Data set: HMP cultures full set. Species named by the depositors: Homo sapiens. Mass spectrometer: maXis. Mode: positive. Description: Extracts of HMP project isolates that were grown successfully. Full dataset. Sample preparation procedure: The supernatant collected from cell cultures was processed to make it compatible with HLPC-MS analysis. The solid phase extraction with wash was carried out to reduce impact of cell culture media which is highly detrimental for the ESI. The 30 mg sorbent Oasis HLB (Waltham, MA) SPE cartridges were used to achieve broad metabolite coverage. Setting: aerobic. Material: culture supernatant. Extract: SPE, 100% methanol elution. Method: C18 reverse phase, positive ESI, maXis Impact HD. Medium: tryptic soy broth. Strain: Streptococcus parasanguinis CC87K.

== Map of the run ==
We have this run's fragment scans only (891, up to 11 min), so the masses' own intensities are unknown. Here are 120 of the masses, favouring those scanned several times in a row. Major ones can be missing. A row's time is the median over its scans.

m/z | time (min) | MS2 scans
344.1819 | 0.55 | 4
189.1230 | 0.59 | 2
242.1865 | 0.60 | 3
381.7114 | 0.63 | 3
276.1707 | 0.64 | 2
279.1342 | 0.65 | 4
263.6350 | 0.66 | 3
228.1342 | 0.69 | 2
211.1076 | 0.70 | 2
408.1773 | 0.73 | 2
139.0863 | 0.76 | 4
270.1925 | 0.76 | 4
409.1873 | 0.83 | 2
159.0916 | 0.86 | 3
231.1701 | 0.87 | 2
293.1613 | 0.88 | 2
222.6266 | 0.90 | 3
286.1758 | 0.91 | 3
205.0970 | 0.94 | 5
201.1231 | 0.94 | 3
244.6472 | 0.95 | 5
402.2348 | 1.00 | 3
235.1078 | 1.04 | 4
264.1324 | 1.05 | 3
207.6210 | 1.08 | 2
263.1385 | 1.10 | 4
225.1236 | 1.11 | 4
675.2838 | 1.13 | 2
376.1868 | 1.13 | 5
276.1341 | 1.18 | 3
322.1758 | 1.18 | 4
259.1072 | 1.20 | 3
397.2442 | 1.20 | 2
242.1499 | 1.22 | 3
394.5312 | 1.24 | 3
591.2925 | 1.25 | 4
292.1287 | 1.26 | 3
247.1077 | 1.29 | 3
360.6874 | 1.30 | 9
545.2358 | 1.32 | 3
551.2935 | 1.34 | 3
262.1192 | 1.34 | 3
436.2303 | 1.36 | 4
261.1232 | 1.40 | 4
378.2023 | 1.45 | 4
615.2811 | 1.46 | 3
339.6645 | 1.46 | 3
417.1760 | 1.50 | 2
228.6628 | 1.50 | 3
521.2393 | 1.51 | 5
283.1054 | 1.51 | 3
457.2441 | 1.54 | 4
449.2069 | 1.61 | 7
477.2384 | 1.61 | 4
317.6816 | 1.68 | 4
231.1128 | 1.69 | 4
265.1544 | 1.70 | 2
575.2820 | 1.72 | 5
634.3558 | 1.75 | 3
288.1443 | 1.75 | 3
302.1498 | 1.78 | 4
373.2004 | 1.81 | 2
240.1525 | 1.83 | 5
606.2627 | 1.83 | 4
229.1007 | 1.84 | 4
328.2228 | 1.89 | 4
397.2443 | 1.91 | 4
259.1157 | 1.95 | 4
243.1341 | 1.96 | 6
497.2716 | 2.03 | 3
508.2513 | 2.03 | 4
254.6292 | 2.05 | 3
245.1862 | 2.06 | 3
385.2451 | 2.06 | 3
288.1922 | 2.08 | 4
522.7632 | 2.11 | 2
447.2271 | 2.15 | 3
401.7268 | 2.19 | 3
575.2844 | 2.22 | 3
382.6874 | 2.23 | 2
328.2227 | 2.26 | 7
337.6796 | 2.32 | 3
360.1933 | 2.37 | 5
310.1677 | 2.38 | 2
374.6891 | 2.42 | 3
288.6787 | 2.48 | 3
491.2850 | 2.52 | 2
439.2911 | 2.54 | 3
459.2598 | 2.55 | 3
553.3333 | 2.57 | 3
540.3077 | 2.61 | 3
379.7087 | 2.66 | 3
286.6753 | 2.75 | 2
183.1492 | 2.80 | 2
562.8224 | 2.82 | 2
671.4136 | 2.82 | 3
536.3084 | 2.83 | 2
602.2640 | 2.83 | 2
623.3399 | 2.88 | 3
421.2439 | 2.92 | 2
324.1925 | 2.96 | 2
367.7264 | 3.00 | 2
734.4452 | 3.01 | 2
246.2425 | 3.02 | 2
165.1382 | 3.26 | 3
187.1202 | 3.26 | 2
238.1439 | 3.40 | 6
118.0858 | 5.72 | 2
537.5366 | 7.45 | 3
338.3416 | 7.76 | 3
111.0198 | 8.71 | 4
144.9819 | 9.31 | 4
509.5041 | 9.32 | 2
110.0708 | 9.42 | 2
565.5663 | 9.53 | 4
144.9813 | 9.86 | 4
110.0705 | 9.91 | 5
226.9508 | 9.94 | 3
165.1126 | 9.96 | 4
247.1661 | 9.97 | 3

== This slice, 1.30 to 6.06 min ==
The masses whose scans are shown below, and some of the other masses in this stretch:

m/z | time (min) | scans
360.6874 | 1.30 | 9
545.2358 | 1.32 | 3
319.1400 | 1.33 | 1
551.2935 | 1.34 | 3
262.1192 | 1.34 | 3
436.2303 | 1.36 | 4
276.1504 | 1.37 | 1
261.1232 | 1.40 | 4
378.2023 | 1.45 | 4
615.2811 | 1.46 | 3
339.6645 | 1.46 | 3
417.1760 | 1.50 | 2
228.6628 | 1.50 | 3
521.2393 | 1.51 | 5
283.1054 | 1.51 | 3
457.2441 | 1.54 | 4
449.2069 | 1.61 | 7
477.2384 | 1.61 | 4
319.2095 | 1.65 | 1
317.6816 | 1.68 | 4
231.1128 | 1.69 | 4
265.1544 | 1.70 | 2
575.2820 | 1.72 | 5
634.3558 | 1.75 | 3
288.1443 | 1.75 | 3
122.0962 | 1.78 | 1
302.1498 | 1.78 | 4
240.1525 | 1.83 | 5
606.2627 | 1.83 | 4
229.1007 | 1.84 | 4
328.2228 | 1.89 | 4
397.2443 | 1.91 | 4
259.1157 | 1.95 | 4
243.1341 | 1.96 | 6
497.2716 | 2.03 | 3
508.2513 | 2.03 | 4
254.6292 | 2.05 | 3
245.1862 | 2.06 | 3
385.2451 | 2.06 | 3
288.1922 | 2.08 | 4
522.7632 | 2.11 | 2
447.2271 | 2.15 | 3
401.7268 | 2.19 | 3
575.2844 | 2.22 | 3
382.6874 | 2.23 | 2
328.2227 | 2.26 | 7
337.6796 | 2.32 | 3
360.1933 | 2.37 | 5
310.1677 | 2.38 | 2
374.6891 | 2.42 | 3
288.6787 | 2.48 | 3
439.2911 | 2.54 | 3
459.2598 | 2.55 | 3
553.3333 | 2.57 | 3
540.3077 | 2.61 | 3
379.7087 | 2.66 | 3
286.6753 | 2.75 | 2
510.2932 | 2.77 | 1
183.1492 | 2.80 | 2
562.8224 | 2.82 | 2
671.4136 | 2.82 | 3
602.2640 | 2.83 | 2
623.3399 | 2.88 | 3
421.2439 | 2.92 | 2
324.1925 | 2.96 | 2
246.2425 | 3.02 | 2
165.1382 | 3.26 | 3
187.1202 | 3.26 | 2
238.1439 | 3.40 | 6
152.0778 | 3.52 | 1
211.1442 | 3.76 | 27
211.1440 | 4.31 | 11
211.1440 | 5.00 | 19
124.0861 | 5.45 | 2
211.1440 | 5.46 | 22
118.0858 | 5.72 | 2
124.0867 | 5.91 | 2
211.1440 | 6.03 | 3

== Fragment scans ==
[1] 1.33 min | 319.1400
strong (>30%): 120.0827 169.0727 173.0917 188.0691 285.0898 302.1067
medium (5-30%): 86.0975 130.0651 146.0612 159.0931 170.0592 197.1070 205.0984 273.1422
Ion formula probably C15H19N4O4+.

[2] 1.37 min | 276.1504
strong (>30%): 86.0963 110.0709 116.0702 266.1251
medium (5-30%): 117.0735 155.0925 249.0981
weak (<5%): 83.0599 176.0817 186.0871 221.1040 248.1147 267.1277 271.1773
Low-mass fragments fit 86.0963 C5H12N+. Commonly read as 86.0963 (leucine or isoleucine immonium), though other structures fit.

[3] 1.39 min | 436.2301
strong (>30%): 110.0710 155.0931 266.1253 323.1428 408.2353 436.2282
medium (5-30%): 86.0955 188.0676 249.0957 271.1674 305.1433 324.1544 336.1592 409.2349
Ion formula probably C19H30N7O5+. Estimated probability 0.62.
Fragment ions: 436.2282 precursor; 408.2353 C18H30N7O4+ (loss of CO); 323.1428 C13H19N6O4+; 305.1433 C9H19N7O5+•; 188.0676 C7H6N7+; 155.0931 C6H11N4O+; 110.0710 C5H8N3+; 86.0955 C5H12N+

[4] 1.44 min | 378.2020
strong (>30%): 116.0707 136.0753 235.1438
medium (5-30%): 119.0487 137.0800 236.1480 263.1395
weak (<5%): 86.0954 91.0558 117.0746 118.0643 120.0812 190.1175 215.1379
Ion C19H28N3O5+, likely [M+H]+ of C19H27N3O5; structure open. Estimated probability 0.96. Likely class: Carboxylic acids and derivatives.
Fragment ions: 263.1395 C14H19N2O3+; 235.1438 C13H19N2O2+; 215.1379 C10H19N2O3+; 136.0753 C8H10NO+; 119.0487 C8H7O+; 116.0707 C5H10NO2+
Possible structures for C19H27N3O5 [M+H]+ (probability): Val-Tyr-Pro, CC(C)C(N)C(=O)NC(Cc1ccc(O)cc1)C(=O)N1CCCC1C(=O)O (0.27); Tyr-Val-Pro, CC(C)C(NC(=O)C(N)Cc1ccc(O)cc1)C(=O)N1CCCC1C(=O)O (0.20); something else (0.53)

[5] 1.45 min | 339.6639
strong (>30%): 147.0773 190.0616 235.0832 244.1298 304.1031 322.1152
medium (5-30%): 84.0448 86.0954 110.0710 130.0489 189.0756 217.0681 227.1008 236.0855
Low-mass fragments fit 86.0954 C5H12N+, 84.0448 C4H6NO+.

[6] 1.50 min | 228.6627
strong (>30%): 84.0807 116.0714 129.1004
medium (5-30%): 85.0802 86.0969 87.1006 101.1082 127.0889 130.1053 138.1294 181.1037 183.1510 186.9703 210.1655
Unknown.

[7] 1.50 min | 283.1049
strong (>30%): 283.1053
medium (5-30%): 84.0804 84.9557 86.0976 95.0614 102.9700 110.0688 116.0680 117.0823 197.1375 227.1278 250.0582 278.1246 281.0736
Ion formula C14H16N2NaO3+; adduct and structure open. This ion alone may not settle the call.

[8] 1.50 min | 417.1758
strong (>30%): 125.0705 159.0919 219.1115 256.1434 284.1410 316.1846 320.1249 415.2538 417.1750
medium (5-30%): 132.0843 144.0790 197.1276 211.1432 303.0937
[M+H]+ of C20H24N4O6; a weak lead is O=C(O)CC(NC(=O)C(Cc1c[nH]c2ccccc12)NC(=O)C1CCCN1)C(=O)O or something close to it. Estimated probability 0.55.
Fragment ions: 417.1750 precursor; 284.1410 C18H20O3+•; 256.1434 C15H18N3O+; 219.1115 C12H15N2O2+; 211.1432 C11H19N2O2+; 197.1276 C10H17N2O2+; 159.0919 C10H11N2+; 125.0705 C6H9N2O+

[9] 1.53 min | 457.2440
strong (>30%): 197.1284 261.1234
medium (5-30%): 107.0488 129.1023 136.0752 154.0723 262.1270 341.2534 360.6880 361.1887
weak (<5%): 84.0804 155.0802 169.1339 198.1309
[M+H]+ of C24H32N4O5; a weak lead is Mabetailiamide, CC(C)C1NC(=O)C2CCCN2C(=O)C(Cc2ccc(O)cc2)NC(=O)C2CCCN2C1=O or something close to it. Estimated probability 0.55. Likely class: Carboxylic acids and derivatives.
Fragment ions: 261.1234 C14H17N2O3+; 197.1284 C10H17N2O2+; 155.0802 C7H11N2O2+; 136.0752 C8H10NO+; 129.1023 C6H13N2O+; 107.0488 C7H7O+; 84.0804 C5H10N+

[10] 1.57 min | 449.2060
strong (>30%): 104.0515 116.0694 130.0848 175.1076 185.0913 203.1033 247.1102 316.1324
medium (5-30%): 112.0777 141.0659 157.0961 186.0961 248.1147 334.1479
Likely CSCCC(NC(=O)C(NC(=O)C(N)C(C)O)C(C)O)C(=O)N1CCCC1C(=O)O or a close isomer (C18H32N4O7S, [M+H]+). Estimated probability 0.78. Likely class: Carboxylic acids and derivatives.
Fragment ions: 334.1479 C12H22N4O7+•; 316.1324 C13H22N3O4S+; 247.1102 C10H19N2O3S+; 203.1033 C8H15N2O4+; 185.0913 C8H13N2O3+; 175.1076 C7H15N2O3+; 157.0961 C7H13N2O2+; 141.0659 C6H9N2O2+; 116.0694 C5H10NO2+; 104.0515 C4H10NS+

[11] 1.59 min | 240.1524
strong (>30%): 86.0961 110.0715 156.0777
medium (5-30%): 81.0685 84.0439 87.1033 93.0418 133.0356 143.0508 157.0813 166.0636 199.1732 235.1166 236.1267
Low-mass fragments fit 86.0961 C5H12N+. Commonly read as 86.0961 (leucine or isoleucine immonium), though other structures fit.

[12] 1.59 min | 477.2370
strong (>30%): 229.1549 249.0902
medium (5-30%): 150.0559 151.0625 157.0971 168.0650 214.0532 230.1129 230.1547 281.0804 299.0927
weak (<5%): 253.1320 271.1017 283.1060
Ion C20H37N4O7S+, likely [M+H]+ of C20H36N4O7S; structure open. Estimated probability 0.90. Likely class: Polypeptides.
Fragment ions: 299.0927 C14H19O5S+; 281.0804 C9H17N2O6S+; 230.1547 C15H20NO+; 230.1129 C9H16N3O4+; 229.1549 C11H21N2O3+; 214.0532 C9H12NO3S+; 168.0650 C8H10NO3+; 157.0971 C7H13N2O2+; 151.0625 C8H9NO2+•
Possible structures for C20H36N4O7S [M+H]+ (probability): CCC(C)C(NC(=O)C1CCCN1C(=O)C(CCS(C)=O)NC(=O)C(N)C(C)O)C(=O)O (in silico) (0.08); CC(C)CC(NC(=O)C1CCCN1C(=O)C(CCS(C)=O)NC(=O)C(N)C(C)O)C(=O)O (in silico) (0.03); something else (0.89)

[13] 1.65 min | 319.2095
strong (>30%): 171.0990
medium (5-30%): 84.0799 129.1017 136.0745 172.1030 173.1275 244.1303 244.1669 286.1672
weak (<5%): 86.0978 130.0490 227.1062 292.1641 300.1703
Ion formula probably C14H32NaO6+. This ion alone may not settle the call. Estimated probability 0.88.
Fragment ions: 171.0990 C7H16NaO3+

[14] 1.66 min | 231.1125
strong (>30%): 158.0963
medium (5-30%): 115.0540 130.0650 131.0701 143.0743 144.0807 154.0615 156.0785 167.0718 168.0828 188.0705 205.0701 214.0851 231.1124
Tentatively Tetrahydroharman-3-carboxylic acid, CC1NC(C(=O)O)Cc2c1[nH]c1ccccc21 (C13H14N2O2, [M+H]+). Estimated probability 0.70. Likely class: Harmala alkaloids.
Fragment ions: 231.1124 precursor; 214.0851 C13H12NO2+ (loss of NH3); 188.0705 C11H10NO2+ (loss of C2H5N); 167.0718 C12H9N+•; 158.0963 C11H12N+ (loss of C2H3NO2); 144.0807 C10H10N+ (loss of C3H5NO2); 130.0650 C9H8N+; 115.0540 C9H7+
Possible structures for C13H14N2O2 [M+H]+ (probability): Tetrahydroharman-3-carboxylic acid, CC1NC(C(=O)O)Cc2c1[nH]c1ccccc21 (0.70); something else (0.30)

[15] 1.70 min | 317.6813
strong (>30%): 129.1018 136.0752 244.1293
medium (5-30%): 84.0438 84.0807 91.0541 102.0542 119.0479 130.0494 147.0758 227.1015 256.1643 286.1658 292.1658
Low-mass fragments fit 102.0542 C4H8NO2+, 91.0541 C7H7+, 84.0807 C5H10N+, 84.0438 C4H6NO+. Commonly read as 84.0807 (lysine or pipecolate immonium), 84.0438 (glutamate or glutamine fragment), though other structures fit.

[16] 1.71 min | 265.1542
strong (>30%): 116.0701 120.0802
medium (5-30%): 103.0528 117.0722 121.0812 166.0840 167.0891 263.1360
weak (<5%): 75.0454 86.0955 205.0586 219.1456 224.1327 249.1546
Ion C14H21N2O3+, likely [M+H]+ of C14H20N2O3; structure open. Estimated probability 0.81. Likely class: Carboxylic acids and derivatives. This scan alone may not settle the call.
Fragment ions: 120.0802 C8H10N+; 116.0701 C5H10NO2+; 103.0528 C8H7+

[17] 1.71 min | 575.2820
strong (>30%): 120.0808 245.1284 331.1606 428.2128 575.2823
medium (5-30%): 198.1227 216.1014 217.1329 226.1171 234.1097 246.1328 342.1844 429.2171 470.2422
Likely NC(=O)CCC(NC(=O)C1CCCN1C(=O)C1CCCN1C(=O)C(N)Cc1ccccc1)C(=O)NC(CO)C(=O)O or a close isomer (C27H38N6O8, [M+H]+). Estimated probability 0.76. Likely class: Polypeptides.
Fragment ions: 575.2823 precursor; 428.2128 C18H30N5O7+; 331.1606 C13H23N4O6+; 245.1284 C14H17N2O2+; 226.1171 C10H16N3O3+; 217.1329 C13H17N2O+; 216.1014 C13H14NO2+; 198.1227 C9H16N3O2+; 120.0808 C8H10N+

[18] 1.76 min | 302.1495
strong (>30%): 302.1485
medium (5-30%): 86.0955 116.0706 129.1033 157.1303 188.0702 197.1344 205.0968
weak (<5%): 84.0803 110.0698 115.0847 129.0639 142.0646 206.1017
Ion C16H20N3O3+, likely [M+H]+ of C16H19N3O3; structure open. Estimated probability 0.84. Likely class: Carboxylic acids and derivatives.
Fragment ions: 302.1485 precursor; 205.0968 C11H13N2O2+ (loss of C5H7NO); 188.0702 C11H10NO2+; 142.0646 C10H8N+; 116.0706 C5H10NO2+; 110.0698 C5H8N3+; 86.0955 C5H12N+; 84.0803 C5H10N+
Possible structures for C16H19N3O3 [M+H]+ (probability): prolyltryptophan, O=C(O)C(Cc1c[nH]c2ccccc12)NC(=O)C1CCCN1 (0.38); something else (0.62)

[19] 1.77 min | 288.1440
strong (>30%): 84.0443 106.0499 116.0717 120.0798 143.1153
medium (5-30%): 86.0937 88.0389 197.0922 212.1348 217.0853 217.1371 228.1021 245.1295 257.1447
Low-mass fragments fit 106.0499 C3H8NO3+, 88.0389 C3H6NO2+, 84.0443 C4H6NO+. Commonly read as 84.0443 (glutamate or glutamine fragment), though other structures fit.

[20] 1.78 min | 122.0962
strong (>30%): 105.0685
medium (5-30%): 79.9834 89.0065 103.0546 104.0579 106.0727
Ion formula C8H12N+; adduct and structure open. This scan alone may not settle the call. Estimated probability 0.93.
Fragment ions: 105.0685 C8H9+ (loss of NH3)

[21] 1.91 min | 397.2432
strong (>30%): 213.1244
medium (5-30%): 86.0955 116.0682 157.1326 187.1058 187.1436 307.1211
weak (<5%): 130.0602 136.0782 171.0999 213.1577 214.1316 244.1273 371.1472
Ion C19H33N4O5+, likely [M+H]+ of C19H32N4O5; structure open. This scan alone may not settle the call. Estimated probability 0.79.
Fragment ions: 213.1577 C11H21N2O2+; 213.1244 C10H17N2O3+; 187.1436 C9H19N2O2+; 187.1058 C8H15N2O3+; 157.1326 C8H17N2O+; 86.0955 C5H12N+

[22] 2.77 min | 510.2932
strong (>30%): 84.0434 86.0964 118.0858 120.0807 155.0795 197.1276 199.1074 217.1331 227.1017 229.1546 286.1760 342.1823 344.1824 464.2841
Ion C24H40N5O7+, likely [M+H]+ of C24H39N5O7; structure open. Estimated probability 0.90.
Fragment ions: 464.2841 C23H38N5O5+ (loss of CH2O2); 342.1823 C21H26O4+•; 286.1760 C13H24N3O4+; 229.1546 C11H21N2O3+; 227.1017 C10H15N2O4+; 217.1331 C13H17N2O+; 199.1074 C9H15N2O3+; 197.1276 C10H17N2O2+; 155.0795 C5H9N5O+•; 120.0807 C8H10N+; 118.0858 C5H12NO2+; 86.0964 C5H12N+; 84.0434 C4H6NO+

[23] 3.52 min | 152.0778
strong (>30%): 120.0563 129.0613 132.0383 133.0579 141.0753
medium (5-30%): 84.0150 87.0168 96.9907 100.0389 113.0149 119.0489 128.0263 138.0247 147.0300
Losses from the precursor: C5H8 to 84.0150.

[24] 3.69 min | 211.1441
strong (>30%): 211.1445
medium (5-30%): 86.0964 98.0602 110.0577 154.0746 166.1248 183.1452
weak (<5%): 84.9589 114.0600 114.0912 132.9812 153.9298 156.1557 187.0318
[M+H]+ of C11H18N2O2; a weak lead is Cyclo(proline-leucine), CC(C)CC1NC(=O)C2CCCN2C1=O or something close to it.

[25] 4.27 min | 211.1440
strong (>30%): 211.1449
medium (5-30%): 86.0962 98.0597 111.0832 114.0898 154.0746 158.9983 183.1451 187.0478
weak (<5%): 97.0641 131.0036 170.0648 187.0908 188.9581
[M+H]+ of C11H18N2O2; a weak lead is Cyclo(proline-leucine), CC(C)CC1NC(=O)C2CCCN2C1=O or something close to it.

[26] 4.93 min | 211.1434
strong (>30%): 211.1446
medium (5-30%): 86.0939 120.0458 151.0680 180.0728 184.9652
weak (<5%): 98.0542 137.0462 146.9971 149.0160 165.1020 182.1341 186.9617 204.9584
Ion formula probably C11H19N2O2+.

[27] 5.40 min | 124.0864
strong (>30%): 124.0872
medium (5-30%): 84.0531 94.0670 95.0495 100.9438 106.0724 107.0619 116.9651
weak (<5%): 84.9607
Ion C6H10N3+, likely [M+H]+ of C6H9N3; structure open.

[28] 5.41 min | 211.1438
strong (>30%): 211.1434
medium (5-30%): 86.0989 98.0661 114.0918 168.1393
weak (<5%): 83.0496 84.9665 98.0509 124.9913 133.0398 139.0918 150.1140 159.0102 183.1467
[M+H]+ of C11H18N2O2; a weak lead is Cyclo(proline-leucine), CC(C)CC1NC(=O)C2CCCN2C1=O or something close to it.

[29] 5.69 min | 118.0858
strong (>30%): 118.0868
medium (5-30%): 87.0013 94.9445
Ion formula probably C5H12NO2+. This scan alone may not settle the call.

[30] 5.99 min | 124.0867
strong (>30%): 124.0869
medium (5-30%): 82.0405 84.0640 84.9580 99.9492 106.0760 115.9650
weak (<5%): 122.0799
Ion formula probably C6H10N3+.

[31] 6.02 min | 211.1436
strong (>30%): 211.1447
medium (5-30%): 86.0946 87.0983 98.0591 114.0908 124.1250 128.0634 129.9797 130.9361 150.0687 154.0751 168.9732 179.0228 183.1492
[M+H]+ of C11H18N2O2; a weak lead is Cyclo(proline-leucine), CC(C)CC1NC(=O)C2CCCN2C1=O or something close to it.

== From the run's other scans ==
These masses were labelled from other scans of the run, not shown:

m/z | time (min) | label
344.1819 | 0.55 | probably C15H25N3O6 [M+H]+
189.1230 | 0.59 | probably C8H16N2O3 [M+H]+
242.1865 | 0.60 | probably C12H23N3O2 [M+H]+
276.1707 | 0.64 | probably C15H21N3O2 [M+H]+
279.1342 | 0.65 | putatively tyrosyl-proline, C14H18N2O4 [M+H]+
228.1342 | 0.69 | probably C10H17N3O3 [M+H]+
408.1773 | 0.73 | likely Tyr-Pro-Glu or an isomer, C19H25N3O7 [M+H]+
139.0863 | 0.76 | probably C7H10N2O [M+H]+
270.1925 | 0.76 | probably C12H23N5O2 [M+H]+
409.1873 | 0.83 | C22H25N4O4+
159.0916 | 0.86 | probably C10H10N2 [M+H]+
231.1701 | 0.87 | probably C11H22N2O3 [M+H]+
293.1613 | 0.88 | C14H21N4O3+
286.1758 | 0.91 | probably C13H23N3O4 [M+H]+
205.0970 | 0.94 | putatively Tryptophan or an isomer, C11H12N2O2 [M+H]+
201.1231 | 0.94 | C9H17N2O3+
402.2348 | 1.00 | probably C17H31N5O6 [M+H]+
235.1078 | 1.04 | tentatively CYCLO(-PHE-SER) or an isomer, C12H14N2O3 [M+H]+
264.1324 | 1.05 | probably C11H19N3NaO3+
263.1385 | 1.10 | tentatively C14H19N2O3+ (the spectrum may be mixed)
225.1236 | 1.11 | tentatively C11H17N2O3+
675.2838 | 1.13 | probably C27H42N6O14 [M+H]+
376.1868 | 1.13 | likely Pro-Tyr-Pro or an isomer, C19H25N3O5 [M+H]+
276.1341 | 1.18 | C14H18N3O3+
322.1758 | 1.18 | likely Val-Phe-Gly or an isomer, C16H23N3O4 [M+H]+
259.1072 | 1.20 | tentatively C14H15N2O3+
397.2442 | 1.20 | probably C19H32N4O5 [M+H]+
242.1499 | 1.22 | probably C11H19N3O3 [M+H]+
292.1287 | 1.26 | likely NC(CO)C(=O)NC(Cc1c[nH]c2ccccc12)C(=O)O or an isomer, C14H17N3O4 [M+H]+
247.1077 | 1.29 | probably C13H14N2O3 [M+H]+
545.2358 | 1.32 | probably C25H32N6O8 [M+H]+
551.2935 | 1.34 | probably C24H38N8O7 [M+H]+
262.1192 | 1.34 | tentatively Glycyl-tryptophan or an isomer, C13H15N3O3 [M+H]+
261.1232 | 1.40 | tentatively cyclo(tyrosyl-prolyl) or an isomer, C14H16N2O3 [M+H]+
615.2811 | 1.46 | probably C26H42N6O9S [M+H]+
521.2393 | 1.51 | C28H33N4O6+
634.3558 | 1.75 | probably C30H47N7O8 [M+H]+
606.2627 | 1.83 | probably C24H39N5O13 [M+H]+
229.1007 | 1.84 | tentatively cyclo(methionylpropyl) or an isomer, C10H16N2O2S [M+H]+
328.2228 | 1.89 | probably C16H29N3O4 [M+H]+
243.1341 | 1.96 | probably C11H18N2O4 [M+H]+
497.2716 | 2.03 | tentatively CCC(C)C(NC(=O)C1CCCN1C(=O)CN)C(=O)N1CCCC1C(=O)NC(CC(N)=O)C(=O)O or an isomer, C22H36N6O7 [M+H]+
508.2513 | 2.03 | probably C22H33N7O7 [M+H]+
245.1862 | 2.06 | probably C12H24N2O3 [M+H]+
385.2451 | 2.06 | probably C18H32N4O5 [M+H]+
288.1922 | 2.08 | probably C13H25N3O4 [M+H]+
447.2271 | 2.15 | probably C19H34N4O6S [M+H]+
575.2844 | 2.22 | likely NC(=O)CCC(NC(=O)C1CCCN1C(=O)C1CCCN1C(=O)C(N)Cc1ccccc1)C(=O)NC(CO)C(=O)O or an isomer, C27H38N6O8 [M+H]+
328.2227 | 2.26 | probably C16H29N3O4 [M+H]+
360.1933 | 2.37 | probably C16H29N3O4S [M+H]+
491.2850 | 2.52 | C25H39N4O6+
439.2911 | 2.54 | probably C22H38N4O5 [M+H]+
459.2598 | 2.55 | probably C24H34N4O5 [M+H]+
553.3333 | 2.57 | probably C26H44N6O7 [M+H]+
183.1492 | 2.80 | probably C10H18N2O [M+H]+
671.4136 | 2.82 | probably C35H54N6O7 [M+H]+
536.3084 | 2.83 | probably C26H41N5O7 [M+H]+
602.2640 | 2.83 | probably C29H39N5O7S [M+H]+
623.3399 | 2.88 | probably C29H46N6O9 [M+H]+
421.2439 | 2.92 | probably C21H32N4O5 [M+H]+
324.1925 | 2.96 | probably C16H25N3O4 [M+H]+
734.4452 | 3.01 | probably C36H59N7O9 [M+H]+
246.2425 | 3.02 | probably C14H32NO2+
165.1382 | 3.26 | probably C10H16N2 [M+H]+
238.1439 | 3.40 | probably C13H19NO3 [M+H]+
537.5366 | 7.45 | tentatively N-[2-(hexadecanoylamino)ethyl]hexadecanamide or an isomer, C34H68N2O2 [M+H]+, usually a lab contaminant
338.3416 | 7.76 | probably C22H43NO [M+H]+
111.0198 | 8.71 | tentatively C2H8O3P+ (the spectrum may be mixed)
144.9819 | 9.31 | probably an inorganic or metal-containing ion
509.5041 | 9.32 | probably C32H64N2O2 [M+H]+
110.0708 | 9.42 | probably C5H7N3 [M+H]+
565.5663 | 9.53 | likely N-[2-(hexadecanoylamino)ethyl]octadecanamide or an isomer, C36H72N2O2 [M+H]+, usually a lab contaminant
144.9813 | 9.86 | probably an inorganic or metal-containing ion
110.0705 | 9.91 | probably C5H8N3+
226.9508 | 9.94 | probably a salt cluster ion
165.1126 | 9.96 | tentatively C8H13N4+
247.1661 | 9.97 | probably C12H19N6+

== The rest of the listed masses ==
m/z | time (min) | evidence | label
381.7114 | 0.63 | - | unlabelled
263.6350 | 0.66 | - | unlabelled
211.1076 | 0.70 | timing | probably [M+H-NH3]+ of the molecule that gives 228.1342 (C10H17N3O3)
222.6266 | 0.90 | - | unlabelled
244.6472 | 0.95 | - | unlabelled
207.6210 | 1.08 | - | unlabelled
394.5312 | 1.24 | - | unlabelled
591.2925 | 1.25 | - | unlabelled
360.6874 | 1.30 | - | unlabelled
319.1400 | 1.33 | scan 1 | tentatively C15H19N4O4+
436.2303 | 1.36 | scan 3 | tentatively C19H30N7O5+
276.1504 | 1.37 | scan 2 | unlabelled
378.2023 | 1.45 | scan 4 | probably C19H27N3O5 [M+H]+
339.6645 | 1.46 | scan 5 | unlabelled
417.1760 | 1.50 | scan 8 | tentatively O=C(O)CC(NC(=O)C(Cc1c[nH]c2ccccc12)NC(=O)C1CCCN1)C(=O)O or an isomer, C20H24N4O6 [M+H]+
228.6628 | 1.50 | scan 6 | unlabelled
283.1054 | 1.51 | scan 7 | probably C14H16N2NaO3+
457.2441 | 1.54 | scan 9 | tentatively Mabetailiamide or an isomer, C24H32N4O5 [M+H]+
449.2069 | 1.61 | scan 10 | likely CSCCC(NC(=O)C(NC(=O)C(N)C(C)O)C(C)O)C(=O)N1CCCC1C(=O)O or an isomer, C18H32N4O7S [M+H]+
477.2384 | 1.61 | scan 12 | probably C20H36N4O7S [M+H]+
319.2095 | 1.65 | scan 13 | tentatively C14H32NaO6+
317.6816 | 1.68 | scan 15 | unlabelled
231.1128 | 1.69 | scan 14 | tentatively Tetrahydroharman-3-carboxylic acid, C13H14N2O2 [M+H]+
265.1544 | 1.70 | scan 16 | probably C14H20N2O3 [M+H]+
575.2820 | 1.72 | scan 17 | likely NC(=O)CCC(NC(=O)C1CCCN1C(=O)C1CCCN1C(=O)C(N)Cc1ccccc1)C(=O)NC(CO)C(=O)O or an isomer, C27H38N6O8 [M+H]+
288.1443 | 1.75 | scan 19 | unlabelled
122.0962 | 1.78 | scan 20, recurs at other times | probably C8H12N+ (perhaps background, or a peak's tail)
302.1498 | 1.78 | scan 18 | probably C16H19N3O3 [M+H]+
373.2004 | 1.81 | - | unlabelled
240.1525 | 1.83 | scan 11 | unlabelled
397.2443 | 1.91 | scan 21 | probably C19H32N4O5 [M+H]+
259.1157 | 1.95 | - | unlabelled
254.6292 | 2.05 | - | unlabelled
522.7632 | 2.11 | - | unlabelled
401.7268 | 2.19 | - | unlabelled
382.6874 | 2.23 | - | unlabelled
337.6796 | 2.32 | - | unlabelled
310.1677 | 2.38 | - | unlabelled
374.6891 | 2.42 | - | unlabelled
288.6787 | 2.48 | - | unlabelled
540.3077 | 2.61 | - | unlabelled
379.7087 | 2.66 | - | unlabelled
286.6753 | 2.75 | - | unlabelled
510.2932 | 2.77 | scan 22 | probably C24H39N5O7 [M+H]+
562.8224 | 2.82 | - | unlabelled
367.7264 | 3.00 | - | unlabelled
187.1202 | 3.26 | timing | probably [M+Na]+ of the molecule that gives 165.1382 (C10H16N2)
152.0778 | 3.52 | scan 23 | unlabelled
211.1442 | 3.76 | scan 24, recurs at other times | tentatively Cyclo(proline-leucine) or an isomer, C11H18N2O2 [M+H]+ (perhaps background, or a peak's tail)
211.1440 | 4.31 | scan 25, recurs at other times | tentatively Cyclo(proline-leucine) or an isomer, C11H18N2O2 [M+H]+ (perhaps background, or a peak's tail)
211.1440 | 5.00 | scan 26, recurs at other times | tentatively C11H19N2O2+ (perhaps background, or a peak's tail)
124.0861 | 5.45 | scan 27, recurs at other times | probably C6H9N3 [M+H]+ (perhaps background, or a peak's tail)
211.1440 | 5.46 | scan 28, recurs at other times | tentatively Cyclo(proline-leucine) or an isomer, C11H18N2O2 [M+H]+ (perhaps background, or a peak's tail)
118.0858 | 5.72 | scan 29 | tentatively C5H12NO2+
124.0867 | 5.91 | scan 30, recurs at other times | tentatively C6H10N3+ (perhaps background, or a peak's tail)
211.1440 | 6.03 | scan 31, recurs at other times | tentatively Cyclo(proline-leucine) or an isomer, C11H18N2O2 [M+H]+ (perhaps background, or a peak's tail)

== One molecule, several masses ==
- At 0.69 min, 2 masses probably come from one molecule, C10H17N3O3: 228.1342 [M+H]+ and 211.1076 [M+H-NH3]+.
- At 3.26 min, 2 masses probably come from one molecule, C10H16N2: 165.1382 [M+H]+ and 187.1202 [M+Na]+.